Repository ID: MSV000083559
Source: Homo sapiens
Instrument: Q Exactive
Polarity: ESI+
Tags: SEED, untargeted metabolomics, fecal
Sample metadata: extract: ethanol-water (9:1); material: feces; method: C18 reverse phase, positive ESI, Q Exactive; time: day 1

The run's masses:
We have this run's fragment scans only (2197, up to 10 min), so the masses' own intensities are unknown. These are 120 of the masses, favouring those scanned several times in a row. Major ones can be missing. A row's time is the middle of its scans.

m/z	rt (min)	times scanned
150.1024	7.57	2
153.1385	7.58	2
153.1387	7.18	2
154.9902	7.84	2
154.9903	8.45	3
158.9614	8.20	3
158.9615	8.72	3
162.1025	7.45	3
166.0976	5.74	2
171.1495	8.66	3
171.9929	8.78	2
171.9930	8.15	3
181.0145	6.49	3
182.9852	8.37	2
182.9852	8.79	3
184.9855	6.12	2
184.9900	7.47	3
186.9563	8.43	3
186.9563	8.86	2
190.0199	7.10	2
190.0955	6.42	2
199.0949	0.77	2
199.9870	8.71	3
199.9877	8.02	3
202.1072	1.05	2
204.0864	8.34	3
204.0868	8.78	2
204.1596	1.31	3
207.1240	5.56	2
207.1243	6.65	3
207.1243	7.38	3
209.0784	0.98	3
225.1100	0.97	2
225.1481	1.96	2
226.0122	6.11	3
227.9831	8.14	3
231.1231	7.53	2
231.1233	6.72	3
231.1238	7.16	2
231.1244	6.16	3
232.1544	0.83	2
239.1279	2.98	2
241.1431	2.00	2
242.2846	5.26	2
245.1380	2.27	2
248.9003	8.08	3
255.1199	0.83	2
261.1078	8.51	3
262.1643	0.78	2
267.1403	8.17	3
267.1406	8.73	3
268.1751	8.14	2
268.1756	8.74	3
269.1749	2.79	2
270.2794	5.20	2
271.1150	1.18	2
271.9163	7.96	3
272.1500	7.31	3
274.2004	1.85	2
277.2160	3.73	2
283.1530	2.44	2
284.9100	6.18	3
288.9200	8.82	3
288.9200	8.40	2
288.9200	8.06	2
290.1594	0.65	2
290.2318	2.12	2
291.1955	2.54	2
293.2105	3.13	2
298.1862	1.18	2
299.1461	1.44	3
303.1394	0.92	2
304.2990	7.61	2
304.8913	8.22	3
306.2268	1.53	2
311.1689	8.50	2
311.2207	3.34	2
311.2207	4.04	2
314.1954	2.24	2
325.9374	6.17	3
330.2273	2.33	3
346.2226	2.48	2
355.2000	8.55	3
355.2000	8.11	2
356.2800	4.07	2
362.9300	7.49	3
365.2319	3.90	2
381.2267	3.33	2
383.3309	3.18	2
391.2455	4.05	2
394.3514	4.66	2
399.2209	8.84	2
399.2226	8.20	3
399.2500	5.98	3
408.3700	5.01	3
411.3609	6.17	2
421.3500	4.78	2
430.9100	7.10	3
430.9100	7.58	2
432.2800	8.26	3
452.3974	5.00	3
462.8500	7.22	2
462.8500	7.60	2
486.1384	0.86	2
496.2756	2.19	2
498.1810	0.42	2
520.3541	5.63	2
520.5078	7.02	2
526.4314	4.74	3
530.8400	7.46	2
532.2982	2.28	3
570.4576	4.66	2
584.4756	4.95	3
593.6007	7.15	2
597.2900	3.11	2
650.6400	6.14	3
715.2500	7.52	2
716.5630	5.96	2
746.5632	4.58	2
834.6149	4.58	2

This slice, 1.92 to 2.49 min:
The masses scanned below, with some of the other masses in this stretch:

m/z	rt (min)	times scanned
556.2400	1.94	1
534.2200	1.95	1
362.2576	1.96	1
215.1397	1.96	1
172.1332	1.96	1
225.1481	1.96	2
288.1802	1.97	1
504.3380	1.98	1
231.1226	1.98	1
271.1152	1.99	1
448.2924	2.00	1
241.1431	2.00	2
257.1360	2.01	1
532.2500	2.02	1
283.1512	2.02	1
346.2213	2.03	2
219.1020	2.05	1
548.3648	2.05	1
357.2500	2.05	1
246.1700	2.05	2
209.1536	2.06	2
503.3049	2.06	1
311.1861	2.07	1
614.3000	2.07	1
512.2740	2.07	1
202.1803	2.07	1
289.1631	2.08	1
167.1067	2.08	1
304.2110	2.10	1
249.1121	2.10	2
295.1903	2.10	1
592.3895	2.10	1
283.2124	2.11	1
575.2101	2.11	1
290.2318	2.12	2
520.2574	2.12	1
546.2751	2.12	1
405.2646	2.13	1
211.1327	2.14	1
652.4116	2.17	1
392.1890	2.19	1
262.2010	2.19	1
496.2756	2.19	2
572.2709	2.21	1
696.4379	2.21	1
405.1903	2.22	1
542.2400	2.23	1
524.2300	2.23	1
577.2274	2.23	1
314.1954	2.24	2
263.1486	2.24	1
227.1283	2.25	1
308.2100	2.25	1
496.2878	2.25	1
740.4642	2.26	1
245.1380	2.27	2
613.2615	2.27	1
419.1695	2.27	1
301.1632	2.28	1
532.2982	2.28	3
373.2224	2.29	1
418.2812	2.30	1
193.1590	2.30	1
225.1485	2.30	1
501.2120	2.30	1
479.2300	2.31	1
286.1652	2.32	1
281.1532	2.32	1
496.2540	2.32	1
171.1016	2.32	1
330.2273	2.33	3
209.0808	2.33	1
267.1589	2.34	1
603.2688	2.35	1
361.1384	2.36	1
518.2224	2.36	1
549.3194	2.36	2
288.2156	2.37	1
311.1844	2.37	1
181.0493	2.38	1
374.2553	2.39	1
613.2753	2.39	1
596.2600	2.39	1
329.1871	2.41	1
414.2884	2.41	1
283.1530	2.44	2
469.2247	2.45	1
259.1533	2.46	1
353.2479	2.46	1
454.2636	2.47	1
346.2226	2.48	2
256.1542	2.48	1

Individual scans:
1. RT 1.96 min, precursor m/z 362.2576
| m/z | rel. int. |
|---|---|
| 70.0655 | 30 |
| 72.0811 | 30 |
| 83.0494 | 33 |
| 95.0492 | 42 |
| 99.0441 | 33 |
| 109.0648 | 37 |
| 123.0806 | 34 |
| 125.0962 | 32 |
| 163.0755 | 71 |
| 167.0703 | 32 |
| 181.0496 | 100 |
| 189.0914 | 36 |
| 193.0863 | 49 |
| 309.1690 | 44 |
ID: By mass alone: 72.0811 C4H10N+, 70.0655 C4H8N+.

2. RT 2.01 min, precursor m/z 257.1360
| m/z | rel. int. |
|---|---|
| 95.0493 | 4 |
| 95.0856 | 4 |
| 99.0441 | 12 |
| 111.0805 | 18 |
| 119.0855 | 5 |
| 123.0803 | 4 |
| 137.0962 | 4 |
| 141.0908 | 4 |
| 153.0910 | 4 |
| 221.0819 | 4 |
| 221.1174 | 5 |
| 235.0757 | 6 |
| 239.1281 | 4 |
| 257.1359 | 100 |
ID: Likely formula C11H22O5 ([M+Na]+, ion C11H22NaO5+). This ion alone may not settle the call.
Fragment ions:
95.0493 C6H7O+
95.0856 C7H11+
99.0441 C5H7O2+
111.0805 C7H11O+
119.0855 C9H11+
123.0803 C8H11O+
137.0962 C9H13O+
141.0908 C8H13O2+
153.0910 C9H13O2+
257.1359 C11H22NaO5+ (precursor)

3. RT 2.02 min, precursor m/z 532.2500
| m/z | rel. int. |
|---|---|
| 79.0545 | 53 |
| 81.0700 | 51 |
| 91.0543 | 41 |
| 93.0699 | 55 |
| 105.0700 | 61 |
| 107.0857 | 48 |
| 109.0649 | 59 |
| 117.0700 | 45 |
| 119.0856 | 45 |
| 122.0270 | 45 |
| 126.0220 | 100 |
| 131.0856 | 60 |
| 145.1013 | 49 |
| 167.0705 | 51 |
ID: By mass alone: 145.1013 C11H13+, 131.0856 C10H11+, 119.0856 C9H11+, 117.0700 C9H9+, 107.0857 C8H11+, 105.0700 C8H9+, 93.0699 C7H9+, 91.0543 C7H7+, 81.0700 C6H9+, 79.0545 C6H7+.

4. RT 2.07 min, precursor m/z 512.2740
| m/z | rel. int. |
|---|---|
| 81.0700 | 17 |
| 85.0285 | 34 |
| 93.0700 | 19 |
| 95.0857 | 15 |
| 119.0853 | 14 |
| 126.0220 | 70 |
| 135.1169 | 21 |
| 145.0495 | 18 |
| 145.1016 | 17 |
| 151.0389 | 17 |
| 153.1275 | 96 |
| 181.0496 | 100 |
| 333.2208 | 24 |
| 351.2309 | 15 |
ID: Likely formula C22H38O12 ([M+NH4]+, ion C22H42NO12+). A better scan would help confirm this.
Fragment ions:
81.0700 C6H9+
85.0285 C4H5O2+
93.0700 C7H9+
95.0857 C7H11+
119.0853 C9H11+
135.1169 C10H15+
145.0495 C6H9O4+
145.1016 C11H13+
151.0389 C8H7O3+
153.1275 C10H17O+
181.0496 C9H9O4+

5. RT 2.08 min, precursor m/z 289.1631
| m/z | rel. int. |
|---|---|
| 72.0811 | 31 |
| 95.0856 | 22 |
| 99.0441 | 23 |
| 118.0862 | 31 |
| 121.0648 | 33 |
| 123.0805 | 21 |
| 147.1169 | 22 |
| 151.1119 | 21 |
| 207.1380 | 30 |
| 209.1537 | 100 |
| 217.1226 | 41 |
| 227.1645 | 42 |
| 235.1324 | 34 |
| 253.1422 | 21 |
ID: Likely formula C14H24O6 ([M+H]+, ion C14H25O6+).
Fragment ions:
95.0856 C7H11+ (loss of C7H14O6)
99.0441 C5H7O2+ (loss of C9H18O4)
121.0648 C8H9O+
123.0805 C8H11O+ (loss of C6H14O5)
147.1169 C11H15+
151.1119 C10H15O+ (loss of C4H10O5)
207.1380 C13H19O2+
209.1537 C13H21O2+ (loss of CH4O4)
217.1226 C14H17O2+
227.1645 C13H23O3+ (loss of CH2O3)
235.1324 C14H19O3+ (loss of 3 H2O)
253.1422 C14H21O4+ (loss of 2 H2O)
Possible structures for C14H24O6 [M+H]+ (probability):
3,10-dihydroxy-4,9-dimethyldodec-6-enedioic acid, CC(CC=CCC(C)C(O)CC(=O)O)C(O)CC(=O)O, p=20%
not listed, p=80%

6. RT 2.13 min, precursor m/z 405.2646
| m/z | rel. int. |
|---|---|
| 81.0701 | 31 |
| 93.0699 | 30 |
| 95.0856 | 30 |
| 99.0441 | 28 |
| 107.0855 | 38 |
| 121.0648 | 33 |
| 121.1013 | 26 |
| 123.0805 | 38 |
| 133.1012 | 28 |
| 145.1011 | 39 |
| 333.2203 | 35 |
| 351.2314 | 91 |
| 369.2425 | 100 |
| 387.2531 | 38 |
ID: The ion is C24H37O5+. Class: Steroids and steroid derivatives.
Fragment ions:
81.0701 C6H9+
93.0699 C7H9+
95.0856 C7H11+
99.0441 C5H7O2+
107.0855 C8H11+
121.0648 C8H9O+
121.1013 C9H13+
123.0805 C8H11O+
133.1012 C10H13+
145.1011 C11H13+
333.2203 C24H29O+
351.2314 C24H31O2+ (loss of 3 H2O)
369.2425 C24H33O3+ (loss of 2 H2O)
387.2531 C24H35O4+ (loss of H2O)

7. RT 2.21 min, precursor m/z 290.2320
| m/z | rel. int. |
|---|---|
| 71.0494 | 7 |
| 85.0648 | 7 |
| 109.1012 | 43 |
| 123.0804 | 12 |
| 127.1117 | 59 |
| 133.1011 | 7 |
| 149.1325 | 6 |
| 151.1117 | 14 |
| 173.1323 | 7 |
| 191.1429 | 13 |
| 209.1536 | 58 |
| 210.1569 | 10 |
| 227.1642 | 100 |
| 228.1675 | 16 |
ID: Likely formula C15H28O4 ([M+NH4]+, ion C15H32NO4+).
Fragment ions:
71.0494 C4H7O+
85.0648 C5H9O+
109.1012 C8H13+
123.0804 C8H11O+
127.1117 C8H15O+ (loss of C7H17NO3)
133.1011 C10H13+
149.1325 C11H17+
151.1117 C10H15O+
173.1323 C13H17+
191.1429 C13H19O+
209.1536 C13H21O2+
227.1642 C13H23O3+

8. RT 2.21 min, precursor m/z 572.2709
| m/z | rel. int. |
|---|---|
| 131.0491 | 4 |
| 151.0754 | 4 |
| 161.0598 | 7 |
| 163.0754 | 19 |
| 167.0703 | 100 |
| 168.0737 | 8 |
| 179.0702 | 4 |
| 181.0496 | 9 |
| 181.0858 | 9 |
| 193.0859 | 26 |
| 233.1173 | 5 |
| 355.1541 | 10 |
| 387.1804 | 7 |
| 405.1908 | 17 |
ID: [M+NH4]+ of C27H38O12; a weak lead is Ssioriside, COc1cc(CC(CO)C(COC2OCC(O)C(O)C2O)Cc2cc(OC)c(O)c(OC)c2)cc(OC)c1O or something close to it. Class: Lignan glycosides.
Fragment ions:
131.0491 C9H7O+
151.0754 C9H11O2+
161.0598 C10H9O2+
163.0754 C10H11O2+
167.0703 C9H11O3+
179.0702 C10H11O3+
181.0496 C9H9O4+
181.0858 C10H13O3+
193.0859 C11H13O3+
233.1173 C14H17O3+
405.1908 C22H29O7+ (loss of C5H13NO5)

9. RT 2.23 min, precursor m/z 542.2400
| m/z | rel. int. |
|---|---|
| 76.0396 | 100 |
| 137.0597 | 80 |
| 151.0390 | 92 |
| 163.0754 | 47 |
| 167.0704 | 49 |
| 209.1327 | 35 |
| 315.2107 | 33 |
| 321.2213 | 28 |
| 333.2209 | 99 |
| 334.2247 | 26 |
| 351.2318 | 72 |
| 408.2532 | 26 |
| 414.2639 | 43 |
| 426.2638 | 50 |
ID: By mass alone: 76.0396 C2H6NO2+. Formula candidates: C26H40NO9S+, score 0.45; C29H36NO9+, score 0.12; C24H41NNaO9S+, score 0.09.

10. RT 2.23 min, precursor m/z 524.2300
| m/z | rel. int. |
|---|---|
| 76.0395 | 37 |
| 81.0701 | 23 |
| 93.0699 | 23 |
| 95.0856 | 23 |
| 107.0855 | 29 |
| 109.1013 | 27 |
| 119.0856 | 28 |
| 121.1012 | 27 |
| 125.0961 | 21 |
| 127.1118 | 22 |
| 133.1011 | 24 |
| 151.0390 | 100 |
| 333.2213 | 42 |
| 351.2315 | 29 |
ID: By mass alone: 133.1011 C10H13+, 121.1012 C9H13+, 119.0856 C9H11+, 109.1013 C8H13+, 107.0855 C8H11+, 95.0856 C7H11+, 93.0699 C7H9+, 81.0701 C6H9+, 76.0395 C2H6NO2+. Formula candidates: C26H38NO8S+, score 0.19.

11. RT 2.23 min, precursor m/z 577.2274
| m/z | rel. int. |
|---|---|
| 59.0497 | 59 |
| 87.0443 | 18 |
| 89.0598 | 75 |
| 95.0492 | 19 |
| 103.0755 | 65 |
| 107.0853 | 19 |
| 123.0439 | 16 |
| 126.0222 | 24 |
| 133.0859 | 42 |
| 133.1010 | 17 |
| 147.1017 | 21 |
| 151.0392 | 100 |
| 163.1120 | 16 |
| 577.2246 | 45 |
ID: Appears at about the same time as scan 8, and together they fit one molecule, C27H38O12, as [M+NH4]+ there and [M+Na]+ here. So this ion is probably C27H38NaO12+.
Fragment ions:
59.0497 C3H7O+
87.0443 C4H7O2+
89.0598 C4H9O2+
95.0492 C6H7O+
103.0755 C5H11O2+
107.0853 C8H11+
123.0439 C7H7O2+
133.0859 C6H13O3+
133.1010 C10H13+
147.1017 C7H15O3+
151.0392 C8H7O3+
163.1120 C11H15O+
577.2246 C27H38NaO12+ (precursor)
Possible structures for C27H38O12 [M+Na]+ (probability):
Ssioriside, COc1cc(CC(CO)C(COC2OCC(O)C(O)C2O)Cc2cc(OC)c(O)c(OC)c2)cc(OC)c1O, p=31%
not listed, p=69%

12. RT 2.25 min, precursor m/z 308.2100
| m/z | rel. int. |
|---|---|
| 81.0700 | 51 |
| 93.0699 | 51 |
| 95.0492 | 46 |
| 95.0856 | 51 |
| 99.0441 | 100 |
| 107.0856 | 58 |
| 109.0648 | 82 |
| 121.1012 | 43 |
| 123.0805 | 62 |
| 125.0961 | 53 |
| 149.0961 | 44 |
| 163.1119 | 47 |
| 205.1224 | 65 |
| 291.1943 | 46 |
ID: By mass alone: 121.1012 C9H13+, 107.0856 C8H11+, 95.0856 C7H11+, 93.0699 C7H9+, 81.0700 C6H9+.

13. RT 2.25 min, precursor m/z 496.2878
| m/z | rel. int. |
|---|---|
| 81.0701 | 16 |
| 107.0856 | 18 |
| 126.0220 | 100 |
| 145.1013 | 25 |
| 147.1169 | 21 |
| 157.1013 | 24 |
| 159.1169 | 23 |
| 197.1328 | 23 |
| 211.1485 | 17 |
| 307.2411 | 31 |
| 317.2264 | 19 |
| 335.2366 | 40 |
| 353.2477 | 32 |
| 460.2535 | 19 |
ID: By mass alone: 159.1169 C12H15+, 157.1013 C12H13+, 147.1169 C11H15+, 145.1013 C11H13+, 107.0856 C8H11+, 81.0701 C6H9+. Formula candidates: C30H42NO3S+, score 0.30.

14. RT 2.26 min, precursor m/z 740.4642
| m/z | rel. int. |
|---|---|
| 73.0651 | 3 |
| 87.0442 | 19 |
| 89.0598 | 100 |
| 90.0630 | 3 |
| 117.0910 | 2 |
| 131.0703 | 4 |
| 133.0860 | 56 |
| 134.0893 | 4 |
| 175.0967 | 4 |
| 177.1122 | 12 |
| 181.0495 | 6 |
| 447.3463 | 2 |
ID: Likely HO-PEG16-OH, OCCOCCOCCOCCOCCOCCOCCOCCOCCOCCOCCOCCOCCOCCOCCOCCO (C32H66O17, [M+NH4]+).
Fragment ions:
87.0442 C4H7O2+
89.0598 C4H9O2+ (piece *CCOCCO)
131.0703 C6H11O3+
133.0860 C6H13O3+ (piece *CCOCCOCCO)
177.1122 C8H17O4+ (piece *CCOCCOCCOCCO)
181.0495 C9H9O4+
Possible structures for C32H66O17 [M+NH4]+ (probability):
HO-PEG16-OH, OCCOCCOCCOCCOCCOCCOCCOCCOCCOCCOCCOCCOCCOCCOCCOCCO, p=84%
not listed, p=16%

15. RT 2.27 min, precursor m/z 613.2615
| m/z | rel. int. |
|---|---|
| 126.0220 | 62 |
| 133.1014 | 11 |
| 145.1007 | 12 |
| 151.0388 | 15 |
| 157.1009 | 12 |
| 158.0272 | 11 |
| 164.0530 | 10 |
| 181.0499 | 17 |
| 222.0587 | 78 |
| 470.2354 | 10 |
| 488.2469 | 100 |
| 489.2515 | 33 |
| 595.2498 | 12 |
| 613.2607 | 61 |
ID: Mass differences fit H2O to 595.2498. By mass alone: 157.1009 C12H13+, 145.1007 C11H13+, 133.1014 C10H13+.

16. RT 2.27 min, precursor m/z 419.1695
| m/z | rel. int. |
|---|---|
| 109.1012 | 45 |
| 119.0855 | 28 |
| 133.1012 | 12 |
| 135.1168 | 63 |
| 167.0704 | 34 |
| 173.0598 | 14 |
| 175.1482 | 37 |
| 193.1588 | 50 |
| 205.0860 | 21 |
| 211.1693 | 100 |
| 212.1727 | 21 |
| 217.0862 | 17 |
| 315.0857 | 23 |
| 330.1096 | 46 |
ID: The ion is C22H27O8+.
Fragment ions:
109.1012 C8H13+
119.0855 C9H11+
133.1012 C10H13+
135.1168 C10H15+
167.0704 C9H11O3+
173.0598 C11H9O2+
175.1482 C13H19+
193.1588 C13H21O+
205.0860 C12H13O3+
217.0862 C13H13O3+
315.0857 C17H15O6+ (loss of C5H12O2)
330.1096 C18H18O6+•

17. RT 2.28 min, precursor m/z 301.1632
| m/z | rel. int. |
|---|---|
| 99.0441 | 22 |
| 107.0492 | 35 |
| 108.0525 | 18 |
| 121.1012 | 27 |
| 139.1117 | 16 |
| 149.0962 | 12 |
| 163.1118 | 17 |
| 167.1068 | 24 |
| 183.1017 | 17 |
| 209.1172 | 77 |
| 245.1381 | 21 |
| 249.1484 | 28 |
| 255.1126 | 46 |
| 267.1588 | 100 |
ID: The ion is C15H25O6+.
Fragment ions:
99.0441 C5H7O2+
107.0492 C7H7O+ (loss of C8H18O5)
121.1012 C9H13+ (loss of C6H12O6)
139.1117 C9H15O+ (loss of C6H10O5)
149.0962 C10H13O+ (loss of C5H12O5)
163.1118 C11H15O+ (loss of C4H10O5)
167.1068 C10H15O2+ (loss of C5H10O4)
183.1017 C10H15O3+ (loss of C5H10O3)
209.1172 C12H17O3+ (loss of C3H8O3)
245.1381 C12H21O5+ (loss of C3H4O)

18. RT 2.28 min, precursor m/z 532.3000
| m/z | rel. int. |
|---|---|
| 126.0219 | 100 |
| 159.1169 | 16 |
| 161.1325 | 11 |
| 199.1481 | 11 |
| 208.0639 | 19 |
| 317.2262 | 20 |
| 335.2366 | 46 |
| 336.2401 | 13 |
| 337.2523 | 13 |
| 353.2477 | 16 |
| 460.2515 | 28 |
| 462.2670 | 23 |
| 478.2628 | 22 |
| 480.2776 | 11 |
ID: By mass alone: 161.1325 C12H17+, 159.1169 C12H15+.

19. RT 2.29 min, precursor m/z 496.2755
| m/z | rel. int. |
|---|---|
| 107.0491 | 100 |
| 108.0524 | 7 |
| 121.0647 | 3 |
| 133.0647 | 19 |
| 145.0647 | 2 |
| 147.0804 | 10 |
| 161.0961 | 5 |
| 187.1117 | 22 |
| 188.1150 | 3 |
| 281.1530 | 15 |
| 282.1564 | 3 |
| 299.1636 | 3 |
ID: Best ion formula, uncertain: C26H42NO6S+. A better scan would help confirm this.
Fragment ions:
107.0491 C7H7O+
133.0647 C9H9O+
147.0804 C10H11O+
161.0961 C11H13O+
187.1117 C13H15O+

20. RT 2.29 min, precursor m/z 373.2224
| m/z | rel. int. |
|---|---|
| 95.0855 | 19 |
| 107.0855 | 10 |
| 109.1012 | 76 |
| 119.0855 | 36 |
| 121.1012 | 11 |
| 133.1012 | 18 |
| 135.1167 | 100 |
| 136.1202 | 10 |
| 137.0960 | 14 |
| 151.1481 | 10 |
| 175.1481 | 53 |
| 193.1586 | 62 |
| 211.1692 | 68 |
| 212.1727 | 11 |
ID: Likely formula C19H32O7 ([M+H]+, ion C19H33O7+). Class: Fatty Acyls.
Fragment ions:
95.0855 C7H11+
107.0855 C8H11+
109.1012 C8H13+
119.0855 C9H11+
121.1012 C9H13+
133.1012 C10H13+
135.1167 C10H15+
137.0960 C9H13O+
151.1481 C11H19+
175.1481 C13H19+ (loss of C6H14O7)
193.1586 C13H21O+ (loss of C6H12O6)
211.1692 C13H23O2+ (loss of C6H10O5)
Possible structures for C19H32O7 [M+H]+ (probability):
CC1=CC(=O)CC(C)(C)C1CCC(C)OC1OC(CO)C(O)C(O)C1O, p=12%
not listed, p=88%

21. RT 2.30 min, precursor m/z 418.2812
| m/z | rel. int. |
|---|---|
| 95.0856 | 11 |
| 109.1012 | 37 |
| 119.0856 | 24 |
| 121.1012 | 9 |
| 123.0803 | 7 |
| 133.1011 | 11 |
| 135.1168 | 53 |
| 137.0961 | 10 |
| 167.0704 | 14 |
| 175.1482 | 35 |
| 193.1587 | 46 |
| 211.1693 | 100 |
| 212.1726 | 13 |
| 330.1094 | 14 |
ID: Likely formula C21H36O7 ([M+NH4]+, ion C21H40NO7+).
Fragment ions:
95.0856 C7H11+
109.1012 C8H13+
119.0856 C9H11+
121.1012 C9H13+
123.0803 C8H11O+
133.1011 C10H13+
135.1168 C10H15+
137.0961 C9H13O+
167.0704 C9H11O3+
175.1482 C13H19+
193.1587 C13H21O+
211.1693 C13H23O2+

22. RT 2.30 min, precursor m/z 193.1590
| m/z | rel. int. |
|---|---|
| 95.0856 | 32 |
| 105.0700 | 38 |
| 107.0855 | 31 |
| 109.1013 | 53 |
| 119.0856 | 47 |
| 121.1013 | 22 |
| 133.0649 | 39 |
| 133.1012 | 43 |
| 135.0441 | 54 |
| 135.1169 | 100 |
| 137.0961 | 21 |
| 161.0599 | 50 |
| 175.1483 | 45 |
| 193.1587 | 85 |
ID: Likely formula C13H20O ([M+H]+, ion C13H21O+).
Fragment ions:
95.0856 C7H11+ (loss of C6H10O)
105.0700 C8H9+ (loss of C5H12O)
107.0855 C8H11+ (loss of C5H10O)
109.1013 C8H13+ (loss of C5H8O)
119.0856 C9H11+ (loss of C4H10O)
121.1013 C9H13+ (loss of C4H8O)
133.1012 C10H13+ (loss of C3H8O)
135.1169 C10H15+ (loss of C3H6O)
137.0961 C9H13O+ (loss of C4H8)
175.1483 C13H19+ (loss of H2O)
193.1587 C13H21O+ (precursor)
Possible structures for C13H20O [M+H]+ (probability):
Ionone, CC(=O)C=CC1C(C)=CCCC1(C)C, p=26%
pseudoionone, CC(=O)C=CC=C(C)CCC=C(C)C, p=8%
not listed, p=66%

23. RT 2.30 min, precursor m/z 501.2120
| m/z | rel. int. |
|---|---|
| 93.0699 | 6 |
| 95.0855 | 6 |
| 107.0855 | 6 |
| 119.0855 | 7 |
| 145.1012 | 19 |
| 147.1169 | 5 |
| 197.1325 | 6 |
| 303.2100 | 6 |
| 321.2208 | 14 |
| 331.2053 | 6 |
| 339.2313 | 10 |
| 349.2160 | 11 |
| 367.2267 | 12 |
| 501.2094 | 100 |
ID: Best ion formula, uncertain: C25H34NaO9+. A better scan would help confirm this.
Fragment ions:
93.0699 C7H9+
95.0855 C7H11+
107.0855 C8H11+
119.0855 C9H11+
145.1012 C11H13+
147.1169 C11H15+
197.1325 C15H17+
501.2094 C25H34NaO9+ (precursor)

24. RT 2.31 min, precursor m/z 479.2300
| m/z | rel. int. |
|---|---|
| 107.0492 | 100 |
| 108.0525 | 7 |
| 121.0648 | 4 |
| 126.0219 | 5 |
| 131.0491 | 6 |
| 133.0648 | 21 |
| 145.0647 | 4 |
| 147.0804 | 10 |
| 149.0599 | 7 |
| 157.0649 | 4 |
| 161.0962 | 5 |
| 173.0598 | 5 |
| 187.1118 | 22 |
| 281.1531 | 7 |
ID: [M+H]+ of C25H34O9; a weak lead is OCC1OC(OC(CCc2ccc(O)cc2)CC(O)CCc2ccc(O)cc2)C(O)C(O)C1O or something close to it.
Fragment ions:
107.0492 C7H7O+
121.0648 C8H9O+
131.0491 C9H7O+
133.0648 C9H9O+
145.0647 C10H9O+
147.0804 C10H11O+
149.0599 C9H9O2+
157.0649 C11H9O+
161.0962 C11H13O+
173.0598 C11H9O2+
187.1118 C13H15O+
281.1531 C19H21O2+ (loss of C6H14O7)

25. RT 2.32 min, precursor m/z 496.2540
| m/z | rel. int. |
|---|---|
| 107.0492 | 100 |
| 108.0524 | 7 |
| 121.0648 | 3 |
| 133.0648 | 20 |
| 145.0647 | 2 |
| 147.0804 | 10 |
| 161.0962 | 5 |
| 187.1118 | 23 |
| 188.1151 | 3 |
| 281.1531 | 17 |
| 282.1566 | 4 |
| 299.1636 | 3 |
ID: Appears at about the same time as scan 24, and the two masses fit one molecule, C25H34O9, as [M+H]+ there and [M+NH4]+ here. [M+NH4]+ of C25H34O9; a weak lead is OCC1OC(OC(CCc2ccc(O)cc2)CC(O)CCc2ccc(O)cc2)C(O)C(O)C1O or something close to it.
Fragment ions:
107.0492 C7H7O+
133.0648 C9H9O+
147.0804 C10H11O+
161.0962 C11H13O+
187.1118 C13H15O+

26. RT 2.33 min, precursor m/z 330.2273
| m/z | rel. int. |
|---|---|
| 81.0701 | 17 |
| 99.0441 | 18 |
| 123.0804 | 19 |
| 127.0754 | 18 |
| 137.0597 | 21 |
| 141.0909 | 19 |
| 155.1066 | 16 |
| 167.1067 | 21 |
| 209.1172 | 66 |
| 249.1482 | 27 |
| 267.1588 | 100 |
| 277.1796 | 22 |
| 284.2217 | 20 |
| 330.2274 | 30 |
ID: Likely formula C17H28O5 ([M+NH4]+, ion C17H32NO5+).
Fragment ions:
81.0701 C6H9+
99.0441 C5H7O2+
123.0804 C8H11O+
127.0754 C7H11O2+
137.0597 C8H9O2+
141.0909 C8H13O2+ (loss of C9H19NO3)
155.1066 C9H15O2+ (loss of C8H17NO3)
167.1067 C10H15O2+ (loss of C7H17NO3)
249.1482 C15H21O3+
267.1588 C15H23O4+
277.1796 C17H25O3+ (loss of 2 H2O + NH3)
284.2217 C16H30NO3+ (loss of CH2O2)
330.2274 C17H32NO5+ (precursor)
Possible structures for C17H28O5 [M+NH4]+ (probability):
Arteether, CCOC1OC2OC3(C)CCC4C(C)CCC(C1C)C24OO3, p=22%
not listed, p=78%

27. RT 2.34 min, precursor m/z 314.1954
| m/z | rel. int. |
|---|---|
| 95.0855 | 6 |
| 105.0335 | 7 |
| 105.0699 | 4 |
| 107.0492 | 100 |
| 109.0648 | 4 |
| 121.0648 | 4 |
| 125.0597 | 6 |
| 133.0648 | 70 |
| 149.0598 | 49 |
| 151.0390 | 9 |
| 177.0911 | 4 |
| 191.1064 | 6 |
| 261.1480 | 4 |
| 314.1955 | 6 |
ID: Likely formula C16H24O5 ([M+NH4]+, ion C16H28NO5+).
Fragment ions:
95.0855 C7H11+
105.0335 C7H5O+
105.0699 C8H9+
107.0492 C7H7O+
125.0597 C7H9O2+ (loss of C9H19NO3)
133.0648 C9H9O+
149.0598 C9H9O2+
151.0390 C8H7O3+
314.1955 C16H28NO5+ (precursor)

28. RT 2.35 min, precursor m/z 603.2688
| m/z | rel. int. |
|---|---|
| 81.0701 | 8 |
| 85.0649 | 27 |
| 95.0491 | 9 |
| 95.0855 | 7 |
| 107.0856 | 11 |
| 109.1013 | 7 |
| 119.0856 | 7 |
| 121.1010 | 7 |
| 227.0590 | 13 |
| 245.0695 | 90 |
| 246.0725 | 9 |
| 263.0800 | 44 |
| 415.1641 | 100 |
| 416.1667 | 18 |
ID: By mass alone: 121.1010 C9H13+, 119.0856 C9H11+, 109.1013 C8H13+, 107.0856 C8H11+, 95.0855 C7H11+, 81.0701 C6H9+.

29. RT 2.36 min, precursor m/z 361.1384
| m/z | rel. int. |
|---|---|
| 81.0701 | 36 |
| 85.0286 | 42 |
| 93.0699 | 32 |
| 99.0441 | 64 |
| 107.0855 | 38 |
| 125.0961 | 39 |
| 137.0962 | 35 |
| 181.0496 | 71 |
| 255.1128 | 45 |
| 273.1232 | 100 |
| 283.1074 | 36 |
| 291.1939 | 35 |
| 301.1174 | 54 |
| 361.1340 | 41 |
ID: Likely formula C18H20N2O6 ([M+H]+, ion C18H21N2O6+). A better scan would help confirm this.
Fragment ions:
81.0701 C6H9+
85.0286 C4H5O2+
93.0699 C7H9+
99.0441 C5H7O2+
107.0855 C8H11+
125.0961 C8H13O+
137.0962 C9H13O+
181.0496 C9H9O4+ (loss of C9H12N2O2)
255.1128 C15H15N2O2+ (loss of C3H6O4)
273.1232 C15H17N2O3+ (loss of C3H4O3)
283.1074 C16H15N2O3+ (loss of C2H6O3)
301.1174 C16H17N2O4+ (loss of C2H4O2)

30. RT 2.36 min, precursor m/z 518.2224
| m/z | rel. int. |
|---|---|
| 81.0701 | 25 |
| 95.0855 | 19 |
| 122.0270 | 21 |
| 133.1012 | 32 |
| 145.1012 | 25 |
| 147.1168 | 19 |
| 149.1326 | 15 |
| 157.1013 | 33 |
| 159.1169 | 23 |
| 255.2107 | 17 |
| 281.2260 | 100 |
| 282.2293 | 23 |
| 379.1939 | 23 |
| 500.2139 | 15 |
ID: Best ion formula, uncertain: C24H40NO7S2+.
Fragment ions:
81.0701 C6H9+
95.0855 C7H11+
122.0270 C3H8NO2S+
133.1012 C10H13+
145.1012 C11H13+
147.1168 C11H15+
149.1326 C11H17+
157.1013 C12H13+
159.1169 C12H15+
255.2107 C19H27+
281.2260 C21H29+
379.1939 C21H31O4S+ (loss of C3H9NO3S)
500.2139 C24H38NO6S2+ (loss of H2O)

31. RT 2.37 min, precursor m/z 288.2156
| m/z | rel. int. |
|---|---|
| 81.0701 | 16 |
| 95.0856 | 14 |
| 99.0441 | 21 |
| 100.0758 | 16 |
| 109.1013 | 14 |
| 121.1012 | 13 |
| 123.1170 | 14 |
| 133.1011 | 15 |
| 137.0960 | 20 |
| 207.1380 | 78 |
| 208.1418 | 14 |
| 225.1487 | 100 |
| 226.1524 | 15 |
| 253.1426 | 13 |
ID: Likely formula C15H26O4 ([M+NH4]+, ion C15H30NO4+).
Fragment ions:
81.0701 C6H9+
95.0856 C7H11+ (loss of C8H19NO4)
99.0441 C5H7O2+ (loss of C10H23NO2)
109.1013 C8H13+ (loss of C7H17NO4)
121.1012 C9H13+
123.1170 C9H15+ (loss of C6H15NO4)
133.1011 C10H13+
137.0960 C9H13O+
207.1380 C13H19O2+
225.1487 C13H21O3+

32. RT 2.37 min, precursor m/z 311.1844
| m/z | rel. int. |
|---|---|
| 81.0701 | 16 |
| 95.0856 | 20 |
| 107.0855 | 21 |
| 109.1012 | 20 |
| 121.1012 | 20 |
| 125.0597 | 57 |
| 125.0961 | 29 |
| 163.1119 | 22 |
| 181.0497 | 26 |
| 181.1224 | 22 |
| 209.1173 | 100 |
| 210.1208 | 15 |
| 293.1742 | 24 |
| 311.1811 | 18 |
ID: Likely formula C17H26O5 ([M+H]+, ion C17H27O5+). A better scan would help confirm this.
Fragment ions:
81.0701 C6H9+
95.0856 C7H11+
107.0855 C8H11+
109.1012 C8H13+
121.1012 C9H13+ (loss of C8H14O5)
125.0597 C7H9O2+ (loss of C10H18O3)
125.0961 C8H13O+ (loss of C9H14O4)
163.1119 C11H15O+ (loss of C6H12O4)
181.0497 C9H9O4+ (loss of C8H18O)
181.1224 C11H17O2+ (loss of C6H10O3)
209.1173 C12H17O3+ (loss of C5H10O2)
293.1742 C17H25O4+ (loss of H2O)

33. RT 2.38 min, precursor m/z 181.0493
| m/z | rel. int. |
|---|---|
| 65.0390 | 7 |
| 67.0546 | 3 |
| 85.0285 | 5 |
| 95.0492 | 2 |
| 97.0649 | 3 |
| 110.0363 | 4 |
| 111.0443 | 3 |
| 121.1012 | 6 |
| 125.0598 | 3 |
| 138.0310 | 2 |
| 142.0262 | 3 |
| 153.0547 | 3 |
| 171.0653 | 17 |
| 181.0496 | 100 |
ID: Tentatively Syringic acid, COc1cc(C(=O)O)cc(OC)c1O (C9H10O5, [M+H-H2O]+).
Fragment ions:
65.0390 C5H5+ (loss of C4H4O4)
67.0546 C5H7+ (loss of C4H2O4)
85.0285 C4H5O2+ (loss of C5H4O2)
95.0492 C6H7O+ (loss of C3H2O3)
97.0649 C6H9O+ (loss of C3O3)
110.0363 C6H6O2+•
111.0443 C6H7O2+ (loss of C3H2O2)
125.0598 C7H9O2+ (loss of C2O2)
138.0310 C7H6O3+•
142.0262 C6H6O4+•
153.0547 C8H9O3+ (loss of CO)
181.0496 C9H9O4+ (precursor)
Possible structures for C9H10O5 [M+H-H2O]+ (probability):
Syringic acid, COc1cc(C(=O)O)cc(OC)c1O, p=56%
3-Hydroxy-4,5-dimethoxybenzoic acid, COc1cc(C(=O)O)cc(O)c1OC, p=5%
not listed, p=39%

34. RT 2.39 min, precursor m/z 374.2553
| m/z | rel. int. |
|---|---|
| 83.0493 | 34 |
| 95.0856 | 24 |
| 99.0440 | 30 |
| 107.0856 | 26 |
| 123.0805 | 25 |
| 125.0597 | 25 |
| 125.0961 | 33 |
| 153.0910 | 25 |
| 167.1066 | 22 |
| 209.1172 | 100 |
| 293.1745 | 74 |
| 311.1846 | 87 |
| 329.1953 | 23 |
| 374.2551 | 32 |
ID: Likely formula C19H32O6 ([M+NH4]+, ion C19H36NO6+).
Fragment ions:
83.0493 C5H7O+
95.0856 C7H11+
99.0440 C5H7O2+
107.0856 C8H11+
123.0805 C8H11O+
125.0597 C7H9O2+
125.0961 C8H13O+
153.0910 C9H13O2+
167.1066 C10H15O2+
293.1745 C17H25O4+
311.1846 C17H27O5+
329.1953 C17H29O6+ (loss of C2H7N)
374.2551 C19H36NO6+ (precursor)

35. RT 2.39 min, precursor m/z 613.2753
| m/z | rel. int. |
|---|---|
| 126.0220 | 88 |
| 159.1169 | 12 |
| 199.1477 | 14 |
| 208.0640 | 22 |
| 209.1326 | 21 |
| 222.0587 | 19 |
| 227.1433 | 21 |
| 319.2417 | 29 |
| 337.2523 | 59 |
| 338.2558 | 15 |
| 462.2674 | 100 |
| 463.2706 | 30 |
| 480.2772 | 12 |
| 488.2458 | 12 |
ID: By mass alone: 159.1169 C12H15+.

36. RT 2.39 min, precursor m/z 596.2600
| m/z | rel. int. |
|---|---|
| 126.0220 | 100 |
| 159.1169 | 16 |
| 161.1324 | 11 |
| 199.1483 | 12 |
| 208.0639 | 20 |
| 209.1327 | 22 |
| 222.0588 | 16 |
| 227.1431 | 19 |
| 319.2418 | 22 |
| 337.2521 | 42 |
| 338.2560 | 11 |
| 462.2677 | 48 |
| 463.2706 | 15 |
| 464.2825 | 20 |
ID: [M+H]+ of C26H45NO10S2; a weak lead is 3-Sulfocholyltaurine, CC(CCC(=O)NCCS(=O)(=O)O)C1CCC2C3C(O)CC4CC(OS(=O)(=O)O)CCC4(C)C3CC(O)C12C or something close to it. Class: Steroids and steroid derivatives.
Fragment ions:
126.0220 C2H8NO3S+
159.1169 C12H15+
161.1324 C12H17+
199.1483 C15H19+
208.0639 C7H14NO4S+
209.1327 C16H17+
222.0588 C11H12NO2S+
227.1431 C16H19O+
319.2418 C24H31+
337.2521 C24H33O+
464.2825 C22H42NO9+ (loss of C4H4OS2)
Possible structures for C26H45NO10S2 [M+H]+ (probability):
3-Sulfocholyltaurine, CC(CCC(=O)NCCS(=O)(=O)O)C1CCC2C3C(O)CC4CC(OS(=O)(=O)O)CCC4(C)C3CC(O)C12C, p=22%
CC(CCC(=O)NCCS(=O)(=O)O)C1CCC2C3C(OS(=O)(=O)O)CC4CC(O)CCC4(C)C3CC(O)C12C, p=8%
CC(CCC(=O)NCCS(=O)(=O)O)C1CCC2C3C(OS(=O)(=O)O)C(O)C4CC(O)CCC4(C)C3CCC12C, p=3%
not listed, p=67%

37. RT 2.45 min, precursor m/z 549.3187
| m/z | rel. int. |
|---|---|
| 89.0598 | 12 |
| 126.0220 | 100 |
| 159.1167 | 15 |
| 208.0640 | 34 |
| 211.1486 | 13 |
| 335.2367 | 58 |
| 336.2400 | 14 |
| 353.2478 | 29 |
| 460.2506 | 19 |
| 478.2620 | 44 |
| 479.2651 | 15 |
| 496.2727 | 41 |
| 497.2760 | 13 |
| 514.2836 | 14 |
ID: Likely formula C26H45NO8S ([M+NH4]+, ion C26H49N2O8S+). Class: Steroids and steroid derivatives. A better scan would help confirm this.
Fragment ions:
89.0598 C4H9O2+
126.0220 C2H8NO3S+
159.1167 C12H15+
208.0640 C7H14NO4S+
211.1486 C16H19+
460.2506 C26H38NO4S+
478.2620 C26H40NO5S+
496.2727 C26H42NO6S+ (loss of 2 H2O + NH3)
514.2836 C26H44NO7S+ (loss of H2O + NH3)

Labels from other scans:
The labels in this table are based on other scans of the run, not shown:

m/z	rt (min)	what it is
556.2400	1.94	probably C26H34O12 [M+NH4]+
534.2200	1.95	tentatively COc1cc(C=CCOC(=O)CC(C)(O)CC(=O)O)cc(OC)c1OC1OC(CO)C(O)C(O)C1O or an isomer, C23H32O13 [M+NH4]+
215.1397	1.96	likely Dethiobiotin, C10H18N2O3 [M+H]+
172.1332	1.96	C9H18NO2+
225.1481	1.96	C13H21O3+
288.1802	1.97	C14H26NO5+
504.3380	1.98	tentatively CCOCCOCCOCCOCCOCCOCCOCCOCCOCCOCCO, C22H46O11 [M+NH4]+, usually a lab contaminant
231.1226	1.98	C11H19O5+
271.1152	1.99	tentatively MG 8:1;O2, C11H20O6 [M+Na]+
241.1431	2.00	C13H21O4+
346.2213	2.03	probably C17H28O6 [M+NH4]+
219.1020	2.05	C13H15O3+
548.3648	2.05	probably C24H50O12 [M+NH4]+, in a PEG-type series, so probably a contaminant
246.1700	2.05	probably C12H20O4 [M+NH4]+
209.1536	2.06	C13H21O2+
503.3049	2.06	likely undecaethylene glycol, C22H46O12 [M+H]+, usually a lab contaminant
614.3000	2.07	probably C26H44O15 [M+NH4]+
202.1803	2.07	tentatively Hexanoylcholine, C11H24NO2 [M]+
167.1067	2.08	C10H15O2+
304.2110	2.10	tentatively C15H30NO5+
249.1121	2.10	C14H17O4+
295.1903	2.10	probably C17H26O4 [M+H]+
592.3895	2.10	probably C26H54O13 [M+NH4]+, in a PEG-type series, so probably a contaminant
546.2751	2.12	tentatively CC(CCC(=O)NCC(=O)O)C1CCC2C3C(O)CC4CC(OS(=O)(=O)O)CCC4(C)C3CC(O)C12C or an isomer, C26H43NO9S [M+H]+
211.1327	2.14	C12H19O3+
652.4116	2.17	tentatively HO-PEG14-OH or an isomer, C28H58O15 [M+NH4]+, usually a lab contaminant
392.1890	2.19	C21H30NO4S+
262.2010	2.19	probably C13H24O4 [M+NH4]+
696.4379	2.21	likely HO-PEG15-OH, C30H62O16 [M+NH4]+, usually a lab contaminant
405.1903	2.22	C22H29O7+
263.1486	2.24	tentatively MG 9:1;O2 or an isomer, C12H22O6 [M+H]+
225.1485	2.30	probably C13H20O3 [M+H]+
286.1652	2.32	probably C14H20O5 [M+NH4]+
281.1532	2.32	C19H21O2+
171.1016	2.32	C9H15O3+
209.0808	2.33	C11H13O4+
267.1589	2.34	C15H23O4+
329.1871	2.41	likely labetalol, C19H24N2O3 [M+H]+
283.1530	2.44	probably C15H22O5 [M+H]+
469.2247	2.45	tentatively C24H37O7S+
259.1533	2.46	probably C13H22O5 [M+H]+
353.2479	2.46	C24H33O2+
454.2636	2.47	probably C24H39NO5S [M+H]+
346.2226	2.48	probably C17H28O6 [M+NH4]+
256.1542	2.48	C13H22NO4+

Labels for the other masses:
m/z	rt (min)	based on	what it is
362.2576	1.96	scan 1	not assigned
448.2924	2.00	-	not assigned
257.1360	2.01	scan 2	probably C11H22O5 [M+Na]+
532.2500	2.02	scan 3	not assigned
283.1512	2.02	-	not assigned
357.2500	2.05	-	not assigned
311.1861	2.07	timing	probably [M+H-H2O]+ of the molecule that gives 346.2213 (C17H28O6)
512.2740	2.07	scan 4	probably C22H38O12 [M+NH4]+
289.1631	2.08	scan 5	probably C14H24O6 [M+H]+
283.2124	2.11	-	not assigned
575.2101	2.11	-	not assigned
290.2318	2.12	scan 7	probably C15H28O4 [M+NH4]+
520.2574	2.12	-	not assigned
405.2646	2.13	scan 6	C24H37O5+
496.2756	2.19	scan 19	tentatively C26H42NO6S+
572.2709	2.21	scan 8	tentatively Ssioriside or an isomer, C27H38O12 [M+NH4]+
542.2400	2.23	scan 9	not assigned
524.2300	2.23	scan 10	not assigned
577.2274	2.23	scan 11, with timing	probably [M+Na]+ of the molecule that gives 572.2709 (tentatively Ssioriside or an isomer)
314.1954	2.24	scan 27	probably C16H24O5 [M+NH4]+
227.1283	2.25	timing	probably [M+H-2H2O]+ of the molecule that gives 263.1486 (tentatively MG 9:1;O2 or an isomer)
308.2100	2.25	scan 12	not assigned
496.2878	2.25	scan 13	not assigned
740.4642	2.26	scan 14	likely HO-PEG16-OH, C32H66O17 [M+NH4]+, usually a lab contaminant
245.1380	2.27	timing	probably [M+H-H2O]+ of the molecule that gives 263.1486 (tentatively MG 9:1;O2 or an isomer)
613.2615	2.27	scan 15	not assigned
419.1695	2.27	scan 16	C22H27O8+
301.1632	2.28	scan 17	C15H25O6+
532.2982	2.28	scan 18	not assigned
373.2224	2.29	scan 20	probably C19H32O7 [M+H]+
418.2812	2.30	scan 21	probably C21H36O7 [M+NH4]+
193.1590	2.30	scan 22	probably C13H20O [M+H]+
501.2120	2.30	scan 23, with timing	probably [M+Na]+ of the molecule that gives 479.2300 (C25H34O9)
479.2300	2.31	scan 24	tentatively OCC1OC(OC(CCc2ccc(O)cc2)CC(O)CCc2ccc(O)cc2)C(O)C(O)C1O or an isomer, C25H34O9 [M+H]+
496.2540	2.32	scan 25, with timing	probably [M+NH4]+ of the molecule that gives 479.2300 (C25H34O9)
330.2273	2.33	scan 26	probably C17H28O5 [M+NH4]+
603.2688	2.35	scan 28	not assigned
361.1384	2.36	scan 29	probably C18H20N2O6 [M+H]+
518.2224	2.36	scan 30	tentatively C24H40NO7S2+
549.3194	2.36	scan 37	probably C26H45NO8S [M+NH4]+
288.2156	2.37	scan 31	probably C15H26O4 [M+NH4]+
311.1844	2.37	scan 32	probably C17H26O5 [M+H]+
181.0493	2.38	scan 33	tentatively Syringic acid, C9H10O5 [M+H-H2O]+
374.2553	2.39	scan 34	probably C19H32O6 [M+NH4]+
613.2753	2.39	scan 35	not assigned
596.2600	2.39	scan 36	tentatively 3-Sulfocholyltaurine or an isomer, C26H45NO10S2 [M+H]+
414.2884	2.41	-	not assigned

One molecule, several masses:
- At 2.03 min, 2 masses probably come from one molecule, C17H28O6: 346.2213 [M+NH4]+ and 311.1861 [M+H-H2O]+.
- At 2.21 min, 2 masses probably come from one molecule, tentatively Ssioriside or an isomer (C27H38O12): 572.2709 [M+NH4]+ and 577.2274 [M+Na]+.
- At 2.24 min, 3 masses probably come from one molecule, tentatively MG 9:1;O2 or an isomer (C12H22O6): 263.1486 [M+H]+, 245.1380 [M+H-H2O]+ and 227.1283 [M+H-2H2O]+.
- At 2.31 min, 3 masses probably come from one molecule, tentatively OCC1OC(OC(CCc2ccc(O)cc2)CC(O)CCc2ccc(O)cc2)C(O)C(O)C1O or an isomer (C25H34O9): 479.2300 [M+H]+, 501.2120 [M+Na]+ and 496.2540 [M+NH4]+.